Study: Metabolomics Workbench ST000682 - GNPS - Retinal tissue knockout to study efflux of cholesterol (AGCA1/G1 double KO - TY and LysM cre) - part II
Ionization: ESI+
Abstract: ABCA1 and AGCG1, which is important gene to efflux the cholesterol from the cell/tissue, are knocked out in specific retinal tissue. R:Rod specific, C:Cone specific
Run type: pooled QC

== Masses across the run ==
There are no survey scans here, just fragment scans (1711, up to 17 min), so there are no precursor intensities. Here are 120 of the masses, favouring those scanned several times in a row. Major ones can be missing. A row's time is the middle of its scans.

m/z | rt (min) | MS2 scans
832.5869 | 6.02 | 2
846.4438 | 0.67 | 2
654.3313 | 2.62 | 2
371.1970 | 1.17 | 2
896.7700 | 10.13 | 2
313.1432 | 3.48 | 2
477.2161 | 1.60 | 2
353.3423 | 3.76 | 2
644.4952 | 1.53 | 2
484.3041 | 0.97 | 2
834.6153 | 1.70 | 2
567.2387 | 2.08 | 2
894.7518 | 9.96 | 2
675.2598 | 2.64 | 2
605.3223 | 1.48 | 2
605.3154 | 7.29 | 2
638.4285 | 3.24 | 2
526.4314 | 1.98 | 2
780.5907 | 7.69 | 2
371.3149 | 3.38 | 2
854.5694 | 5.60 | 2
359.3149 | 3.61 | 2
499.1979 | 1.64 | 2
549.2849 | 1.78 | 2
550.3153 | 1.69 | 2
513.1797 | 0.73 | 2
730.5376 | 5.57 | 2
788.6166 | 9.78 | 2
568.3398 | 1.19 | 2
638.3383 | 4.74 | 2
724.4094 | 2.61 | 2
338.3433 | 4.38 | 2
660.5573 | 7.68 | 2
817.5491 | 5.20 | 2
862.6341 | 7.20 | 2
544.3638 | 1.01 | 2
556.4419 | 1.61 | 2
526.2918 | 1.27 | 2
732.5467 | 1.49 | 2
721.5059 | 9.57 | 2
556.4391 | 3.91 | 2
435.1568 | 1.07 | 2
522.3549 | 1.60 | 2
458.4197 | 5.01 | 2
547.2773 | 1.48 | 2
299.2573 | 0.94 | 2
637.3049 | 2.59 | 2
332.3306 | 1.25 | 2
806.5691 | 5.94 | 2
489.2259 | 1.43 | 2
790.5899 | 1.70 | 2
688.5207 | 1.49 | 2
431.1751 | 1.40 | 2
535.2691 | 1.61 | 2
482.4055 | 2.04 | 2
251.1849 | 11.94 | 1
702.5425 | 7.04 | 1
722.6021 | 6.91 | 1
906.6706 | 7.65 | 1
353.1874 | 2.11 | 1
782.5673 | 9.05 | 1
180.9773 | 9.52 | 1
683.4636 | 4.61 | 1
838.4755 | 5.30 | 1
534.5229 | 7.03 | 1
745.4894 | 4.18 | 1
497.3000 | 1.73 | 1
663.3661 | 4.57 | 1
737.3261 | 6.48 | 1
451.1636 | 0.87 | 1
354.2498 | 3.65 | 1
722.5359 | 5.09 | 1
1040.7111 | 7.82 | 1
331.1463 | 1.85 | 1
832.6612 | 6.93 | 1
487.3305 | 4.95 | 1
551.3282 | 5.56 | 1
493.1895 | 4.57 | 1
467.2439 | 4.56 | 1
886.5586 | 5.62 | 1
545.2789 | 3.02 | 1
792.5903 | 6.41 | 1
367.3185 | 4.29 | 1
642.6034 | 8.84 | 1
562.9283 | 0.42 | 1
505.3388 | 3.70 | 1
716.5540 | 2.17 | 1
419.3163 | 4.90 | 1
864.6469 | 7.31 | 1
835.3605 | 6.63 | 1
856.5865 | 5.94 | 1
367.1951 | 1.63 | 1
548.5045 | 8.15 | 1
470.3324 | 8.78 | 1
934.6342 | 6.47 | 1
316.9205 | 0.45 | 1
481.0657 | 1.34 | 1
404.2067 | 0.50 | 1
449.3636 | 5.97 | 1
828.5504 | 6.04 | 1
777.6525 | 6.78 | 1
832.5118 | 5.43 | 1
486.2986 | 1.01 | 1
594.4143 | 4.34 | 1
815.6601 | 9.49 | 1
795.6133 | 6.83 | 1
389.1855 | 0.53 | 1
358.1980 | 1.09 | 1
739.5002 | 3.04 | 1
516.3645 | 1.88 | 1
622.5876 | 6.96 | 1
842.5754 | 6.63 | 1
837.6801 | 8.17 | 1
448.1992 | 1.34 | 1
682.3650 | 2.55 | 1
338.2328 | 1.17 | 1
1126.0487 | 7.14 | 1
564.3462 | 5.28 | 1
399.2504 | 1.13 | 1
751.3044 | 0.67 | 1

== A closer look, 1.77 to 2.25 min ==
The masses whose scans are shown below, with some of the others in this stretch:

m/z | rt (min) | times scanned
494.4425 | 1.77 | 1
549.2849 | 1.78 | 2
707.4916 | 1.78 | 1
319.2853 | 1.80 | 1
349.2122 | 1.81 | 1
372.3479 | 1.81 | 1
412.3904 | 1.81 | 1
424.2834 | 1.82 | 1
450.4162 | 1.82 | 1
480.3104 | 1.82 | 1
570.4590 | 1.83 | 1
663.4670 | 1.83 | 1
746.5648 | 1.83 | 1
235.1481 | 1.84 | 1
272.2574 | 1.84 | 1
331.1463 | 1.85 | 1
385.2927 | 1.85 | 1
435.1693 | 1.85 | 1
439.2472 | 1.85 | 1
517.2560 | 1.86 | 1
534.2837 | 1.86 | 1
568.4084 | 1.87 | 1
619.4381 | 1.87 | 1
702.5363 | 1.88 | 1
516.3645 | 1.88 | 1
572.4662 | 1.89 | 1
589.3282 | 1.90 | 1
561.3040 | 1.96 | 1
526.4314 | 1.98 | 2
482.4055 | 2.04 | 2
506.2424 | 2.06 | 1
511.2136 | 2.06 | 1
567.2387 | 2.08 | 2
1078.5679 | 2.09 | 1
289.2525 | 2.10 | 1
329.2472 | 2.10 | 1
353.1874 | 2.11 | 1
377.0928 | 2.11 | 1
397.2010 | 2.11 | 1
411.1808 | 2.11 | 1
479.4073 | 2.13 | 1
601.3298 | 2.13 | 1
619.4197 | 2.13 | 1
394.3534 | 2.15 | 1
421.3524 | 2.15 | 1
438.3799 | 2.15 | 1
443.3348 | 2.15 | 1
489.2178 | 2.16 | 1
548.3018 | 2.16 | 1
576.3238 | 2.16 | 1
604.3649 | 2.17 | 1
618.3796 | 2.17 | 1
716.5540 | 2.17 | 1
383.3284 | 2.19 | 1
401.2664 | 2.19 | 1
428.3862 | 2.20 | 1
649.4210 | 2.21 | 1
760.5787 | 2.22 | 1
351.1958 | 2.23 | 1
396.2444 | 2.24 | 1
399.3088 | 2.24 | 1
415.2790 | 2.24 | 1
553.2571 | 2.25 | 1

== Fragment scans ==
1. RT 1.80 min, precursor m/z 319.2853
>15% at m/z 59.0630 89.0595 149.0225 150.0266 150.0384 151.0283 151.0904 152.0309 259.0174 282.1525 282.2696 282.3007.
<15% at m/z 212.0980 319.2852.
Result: Ion formula probably C18H39O4+. Another ion of the same compound would help confirm this. Much of the strong signal is not assigned to this ion.

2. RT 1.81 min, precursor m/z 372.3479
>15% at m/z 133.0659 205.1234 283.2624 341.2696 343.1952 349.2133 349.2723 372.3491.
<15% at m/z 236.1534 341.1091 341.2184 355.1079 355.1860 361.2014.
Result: The ion is C22H46NO3+. A better scan would help confirm this. Much of the strong signal is not assigned to this ion.

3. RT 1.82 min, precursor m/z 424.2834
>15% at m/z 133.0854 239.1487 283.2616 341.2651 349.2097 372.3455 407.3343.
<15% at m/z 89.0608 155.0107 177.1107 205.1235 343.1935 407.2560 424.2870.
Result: Neutral losses: NH3 to 407.2560. By mass alone: 89.0608 C4H9O2+.

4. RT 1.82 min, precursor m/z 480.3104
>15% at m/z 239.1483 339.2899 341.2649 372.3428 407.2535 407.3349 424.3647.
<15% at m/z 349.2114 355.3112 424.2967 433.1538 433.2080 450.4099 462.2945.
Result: Ion formula probably C23H47NO7P+. A better scan would help confirm this.

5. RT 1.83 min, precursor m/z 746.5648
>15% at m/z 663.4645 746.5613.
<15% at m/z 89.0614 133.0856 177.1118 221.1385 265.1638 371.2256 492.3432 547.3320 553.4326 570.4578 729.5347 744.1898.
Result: Ion formula probably C37H80NO13+.

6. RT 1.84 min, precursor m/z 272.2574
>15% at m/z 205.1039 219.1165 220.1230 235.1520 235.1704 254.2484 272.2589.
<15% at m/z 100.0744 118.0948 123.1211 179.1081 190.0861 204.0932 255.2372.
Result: The ion is C16H34NO2+. Much of the strong signal is not assigned to this ion.

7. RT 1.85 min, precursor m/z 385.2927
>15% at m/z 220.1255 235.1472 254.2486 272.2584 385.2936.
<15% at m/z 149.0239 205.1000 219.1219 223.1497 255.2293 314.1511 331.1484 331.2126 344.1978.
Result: The ion is C20H42NaO5+. Another ion of the same compound would help confirm this. Much of the strong signal is not assigned to this ion.

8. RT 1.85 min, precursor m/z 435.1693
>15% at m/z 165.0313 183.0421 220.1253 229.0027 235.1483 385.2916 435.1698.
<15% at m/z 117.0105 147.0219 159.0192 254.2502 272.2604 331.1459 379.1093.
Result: C19H33O7P2+; most likely C19H32O7P2 as [M+H]+. No structure assigned. A better scan would help confirm this. (p = 0.75).
Peak assignments: 165.0313: C5H10O4P+; 220.1253: C17H16+•; 229.0027: C5H11O6P2+; 235.1483: C18H19+; 379.1093: C15H25O7P2+ (loss of C4H8); 435.1698: C19H33O7P2+ (precursor)
Candidates for C19H32O7P2 [M+H]+, with the chance of each: CC(C)(C)c1ccc(OP2OCC(CO)(COP(O)O)CO2)c(C(C)(C)C)c1 (in silico) 0.13; none of these 0.87

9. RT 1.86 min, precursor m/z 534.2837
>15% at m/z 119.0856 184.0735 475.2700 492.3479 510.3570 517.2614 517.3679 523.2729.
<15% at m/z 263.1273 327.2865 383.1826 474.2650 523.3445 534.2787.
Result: By mass alone: 119.0856 C9H11+.

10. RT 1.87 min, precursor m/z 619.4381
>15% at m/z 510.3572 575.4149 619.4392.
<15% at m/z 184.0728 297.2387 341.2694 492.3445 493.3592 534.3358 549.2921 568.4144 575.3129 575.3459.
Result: Ion formula probably C31H64NaO10+. Another ion of the same compound would help confirm this.

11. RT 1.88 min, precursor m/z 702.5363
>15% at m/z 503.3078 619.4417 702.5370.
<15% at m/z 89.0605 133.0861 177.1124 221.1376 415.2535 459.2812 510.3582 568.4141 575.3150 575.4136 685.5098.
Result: Ion formula probably C35H76NO12+.

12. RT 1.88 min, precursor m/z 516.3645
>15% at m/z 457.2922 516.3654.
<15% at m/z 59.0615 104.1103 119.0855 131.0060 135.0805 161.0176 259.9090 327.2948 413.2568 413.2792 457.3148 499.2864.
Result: Neutral losses: C3H9N to 457.2922. By mass alone: 119.0855 C9H11+.

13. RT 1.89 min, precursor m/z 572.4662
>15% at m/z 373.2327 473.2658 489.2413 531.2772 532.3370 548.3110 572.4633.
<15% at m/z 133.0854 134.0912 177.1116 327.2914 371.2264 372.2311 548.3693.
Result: Ion formula probably C29H64NO9+. What was isolated is the M+2 isotope of that ion.

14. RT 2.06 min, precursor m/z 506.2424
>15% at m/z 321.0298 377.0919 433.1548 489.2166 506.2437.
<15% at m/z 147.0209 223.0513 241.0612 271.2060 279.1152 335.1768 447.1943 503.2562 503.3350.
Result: C23H42NO7P2+; most likely C23H38O7P2 as [M+NH4]+. No structure assigned. (p = 0.81).
Peak assignments: 147.0209: C5H8O3P+; 321.0298: C11H15O7P2+; 377.0919: C15H23O7P2+; 433.1548: C19H31O7P2+ (loss of C4H11N); 489.2166: C23H39O7P2+ (loss of NH3); 506.2437: C23H42NO7P2+ (precursor)
Candidates for C23H38O7P2 [M+NH4]+, with the chance of each: CC(C)(C)c1cc(C(C)(C)C)c(OP2OCC3(CO2)COP(=O)(O)OC3)c(C(C)(C)C)c1 (in silico) 0.18; none of these 0.82

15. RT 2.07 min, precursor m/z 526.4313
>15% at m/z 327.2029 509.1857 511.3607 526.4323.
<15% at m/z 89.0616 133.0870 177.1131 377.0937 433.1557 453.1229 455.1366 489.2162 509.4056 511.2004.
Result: Ion formula probably C27H60NO8+. A better scan would help confirm this.

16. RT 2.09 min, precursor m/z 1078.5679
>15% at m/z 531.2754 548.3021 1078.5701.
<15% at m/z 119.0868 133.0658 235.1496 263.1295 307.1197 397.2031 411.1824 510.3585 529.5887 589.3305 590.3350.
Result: Ion formula probably C66H80NO12+. Another ion of the same compound would help confirm this. Much of the strong signal is not assigned to this ion.

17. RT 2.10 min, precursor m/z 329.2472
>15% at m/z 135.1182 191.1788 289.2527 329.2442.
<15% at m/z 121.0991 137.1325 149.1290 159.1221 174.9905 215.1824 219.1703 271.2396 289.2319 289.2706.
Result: Formula candidates: C22H33O2+, score 0.34. By mass alone: 137.1325 C10H17+.

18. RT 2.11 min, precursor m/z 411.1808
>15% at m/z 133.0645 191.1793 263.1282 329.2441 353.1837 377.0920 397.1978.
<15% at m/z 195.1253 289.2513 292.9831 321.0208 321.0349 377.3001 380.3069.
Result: Unassigned.

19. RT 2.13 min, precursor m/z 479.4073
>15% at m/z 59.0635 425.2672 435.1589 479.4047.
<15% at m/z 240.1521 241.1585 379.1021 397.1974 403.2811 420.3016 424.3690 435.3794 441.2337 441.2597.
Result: Ion formula probably C25H55N2O6+. Another ion of the same compound would help confirm this. Much of the strong signal is not assigned to this ion.

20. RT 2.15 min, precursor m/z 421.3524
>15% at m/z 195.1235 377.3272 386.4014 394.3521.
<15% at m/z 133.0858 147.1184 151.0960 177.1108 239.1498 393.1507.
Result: C23H49O6+; most likely C23H48O6 as [M+H]+. No structure assigned. (p = 0.89). Likely class: Organooxygen compounds.
Peak assignments: 151.0960: C6H15O4+; 195.1235: C8H19O5+; 377.3272: C21H45O5+ (loss of C2H4O)
Candidates for C23H48O6 [M+H]+, with the chance of each: 2-[2-[2-[2-(2-tridecoxyethoxy)ethoxy]ethoxy]ethoxy]ethanol, CCCCCCCCCCCCCOCCOCCOCCOCCOCCO 0.50; CC(C)CCCCCCCCCCOCCOCCOCCOCCOCCO 0.06; none of these 0.44

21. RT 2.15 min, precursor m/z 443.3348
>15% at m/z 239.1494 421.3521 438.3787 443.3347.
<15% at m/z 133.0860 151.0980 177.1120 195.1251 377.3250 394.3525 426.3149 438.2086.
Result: Appears at about the same time as scan 20, and the two masses fit one molecule, C23H48O6, as [M+H]+ there and [M+Na]+ here. The ion is then C23H48NaO6+.

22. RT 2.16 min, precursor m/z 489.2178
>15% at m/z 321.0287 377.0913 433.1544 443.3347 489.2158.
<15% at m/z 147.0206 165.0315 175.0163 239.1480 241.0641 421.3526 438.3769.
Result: Ion formula probably C23H39O7P2+. Another ion of the same compound would help confirm this.

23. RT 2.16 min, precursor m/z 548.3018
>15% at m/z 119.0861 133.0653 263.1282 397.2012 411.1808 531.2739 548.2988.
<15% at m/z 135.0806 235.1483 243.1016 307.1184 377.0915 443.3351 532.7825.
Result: C33H42NO6+; most likely C33H38O6 as [M+NH4]+. No structure assigned. (p = 0.89).
Peak assignments: 119.0861: C9H11+; 133.0653: C9H9O+; 235.1483: C18H19+; 243.1016: C15H15O3+; 263.1282: C15H19O4+; 307.1184: C16H19O6+; 397.2012: C24H29O5+; 411.1808: C24H27O6+; 531.2739: C33H39O6+ (loss of NH3); 548.2988: C33H42NO6+ (precursor)

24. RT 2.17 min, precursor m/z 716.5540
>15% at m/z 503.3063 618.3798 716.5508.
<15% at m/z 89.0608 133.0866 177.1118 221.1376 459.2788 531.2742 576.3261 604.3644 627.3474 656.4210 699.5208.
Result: C36H78NO12+; most likely C36H74O12 as [M+NH4]+. No structure assigned.

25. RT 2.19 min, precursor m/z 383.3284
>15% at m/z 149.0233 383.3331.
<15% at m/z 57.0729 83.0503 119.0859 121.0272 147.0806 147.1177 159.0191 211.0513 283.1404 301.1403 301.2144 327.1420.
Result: By mass alone: 147.1177 C11H15+, 119.0859 C9H11+.

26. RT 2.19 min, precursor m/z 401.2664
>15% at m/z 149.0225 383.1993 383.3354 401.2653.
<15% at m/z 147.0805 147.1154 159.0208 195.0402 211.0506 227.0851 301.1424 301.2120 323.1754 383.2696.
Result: Ion formula probably C23H38NaO4+. Another ion of the same compound would help confirm this. Much of the strong signal is not assigned to this ion.

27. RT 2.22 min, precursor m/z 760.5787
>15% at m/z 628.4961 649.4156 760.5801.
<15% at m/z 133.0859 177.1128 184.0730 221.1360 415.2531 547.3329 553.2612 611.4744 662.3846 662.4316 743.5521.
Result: Ion formula probably C38H82NO13+.

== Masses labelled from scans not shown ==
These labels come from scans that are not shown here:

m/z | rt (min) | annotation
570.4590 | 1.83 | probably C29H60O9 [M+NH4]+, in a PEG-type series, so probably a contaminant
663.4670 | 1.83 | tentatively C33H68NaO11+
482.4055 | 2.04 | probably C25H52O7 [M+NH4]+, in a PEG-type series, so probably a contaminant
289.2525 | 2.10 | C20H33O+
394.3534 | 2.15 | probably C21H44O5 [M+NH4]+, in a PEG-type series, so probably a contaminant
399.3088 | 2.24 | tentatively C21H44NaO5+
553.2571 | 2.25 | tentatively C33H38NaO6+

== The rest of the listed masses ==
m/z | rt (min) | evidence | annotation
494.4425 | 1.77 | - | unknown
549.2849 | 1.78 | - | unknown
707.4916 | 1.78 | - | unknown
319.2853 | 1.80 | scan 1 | tentatively C18H39O4+ (the spectrum may be mixed)
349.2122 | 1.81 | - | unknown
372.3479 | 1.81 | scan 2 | probably C22H46NO3+ (the spectrum may be mixed)
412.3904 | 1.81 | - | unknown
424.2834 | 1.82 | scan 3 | unknown
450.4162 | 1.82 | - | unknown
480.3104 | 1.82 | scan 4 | tentatively C23H47NO7P+
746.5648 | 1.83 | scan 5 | tentatively C37H80NO13+
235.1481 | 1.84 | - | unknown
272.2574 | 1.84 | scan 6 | probably C16H34NO2+ (the spectrum may be mixed)
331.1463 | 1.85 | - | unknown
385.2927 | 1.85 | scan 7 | probably C20H42NaO5+ (the spectrum may be mixed)
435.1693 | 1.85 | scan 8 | probably C19H32O7P2 [M+H]+
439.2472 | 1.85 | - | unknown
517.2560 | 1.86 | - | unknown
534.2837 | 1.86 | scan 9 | unknown
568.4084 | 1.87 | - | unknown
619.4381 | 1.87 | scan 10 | tentatively C31H64NaO10+
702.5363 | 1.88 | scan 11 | tentatively C35H76NO12+
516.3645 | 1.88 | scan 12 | unknown
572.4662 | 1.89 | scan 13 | perhaps an isotope peak of C29H64NO9+
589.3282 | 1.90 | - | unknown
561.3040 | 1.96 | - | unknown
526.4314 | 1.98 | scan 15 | tentatively C27H60NO8+, in a PEG-type series, so probably a contaminant
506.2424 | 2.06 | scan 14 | probably C23H38O7P2 [M+NH4]+
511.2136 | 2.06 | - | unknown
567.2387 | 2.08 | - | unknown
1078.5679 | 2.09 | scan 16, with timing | probably [2M+NH4]+ of the molecule that gives 548.3018 (C33H38O6)
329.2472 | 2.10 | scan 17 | unknown
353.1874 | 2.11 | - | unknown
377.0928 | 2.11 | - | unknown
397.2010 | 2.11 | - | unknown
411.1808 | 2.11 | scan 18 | unknown
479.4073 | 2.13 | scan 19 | tentatively C25H55N2O6+ (the spectrum may be mixed)
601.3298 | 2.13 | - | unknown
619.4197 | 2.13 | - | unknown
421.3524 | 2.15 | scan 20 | probably C23H48O6 [M+H]+
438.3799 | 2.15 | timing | probably [M+NH4]+ of the molecule that gives 421.3524 (C23H48O6)
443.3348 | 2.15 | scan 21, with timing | probably [M+Na]+ of the molecule that gives 421.3524 (C23H48O6)
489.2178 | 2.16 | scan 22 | tentatively C23H39O7P2+
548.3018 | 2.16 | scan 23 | probably C33H38O6 [M+NH4]+
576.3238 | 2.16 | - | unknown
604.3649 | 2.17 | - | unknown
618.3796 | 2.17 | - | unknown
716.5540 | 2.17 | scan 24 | probably C36H74O12 [M+NH4]+
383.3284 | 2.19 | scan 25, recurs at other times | unknown (perhaps background, or a peak's tail)
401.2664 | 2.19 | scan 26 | tentatively C23H38NaO4+ (the spectrum may be mixed)
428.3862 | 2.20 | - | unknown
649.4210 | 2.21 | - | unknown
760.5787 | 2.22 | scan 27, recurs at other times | tentatively C38H82NO13+ (perhaps background, or a peak's tail)
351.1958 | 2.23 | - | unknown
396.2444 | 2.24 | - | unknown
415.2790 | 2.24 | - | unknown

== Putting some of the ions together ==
- At 2.15 min, 3 masses probably come from one molecule, C23H48O6: 421.3524 [M+H]+, 443.3348 [M+Na]+ and 438.3799 [M+NH4]+.
- At 2.16 min, 2 masses probably come from one molecule, C33H38O6: 548.3018 [M+NH4]+ and 1078.5679 [2M+NH4]+.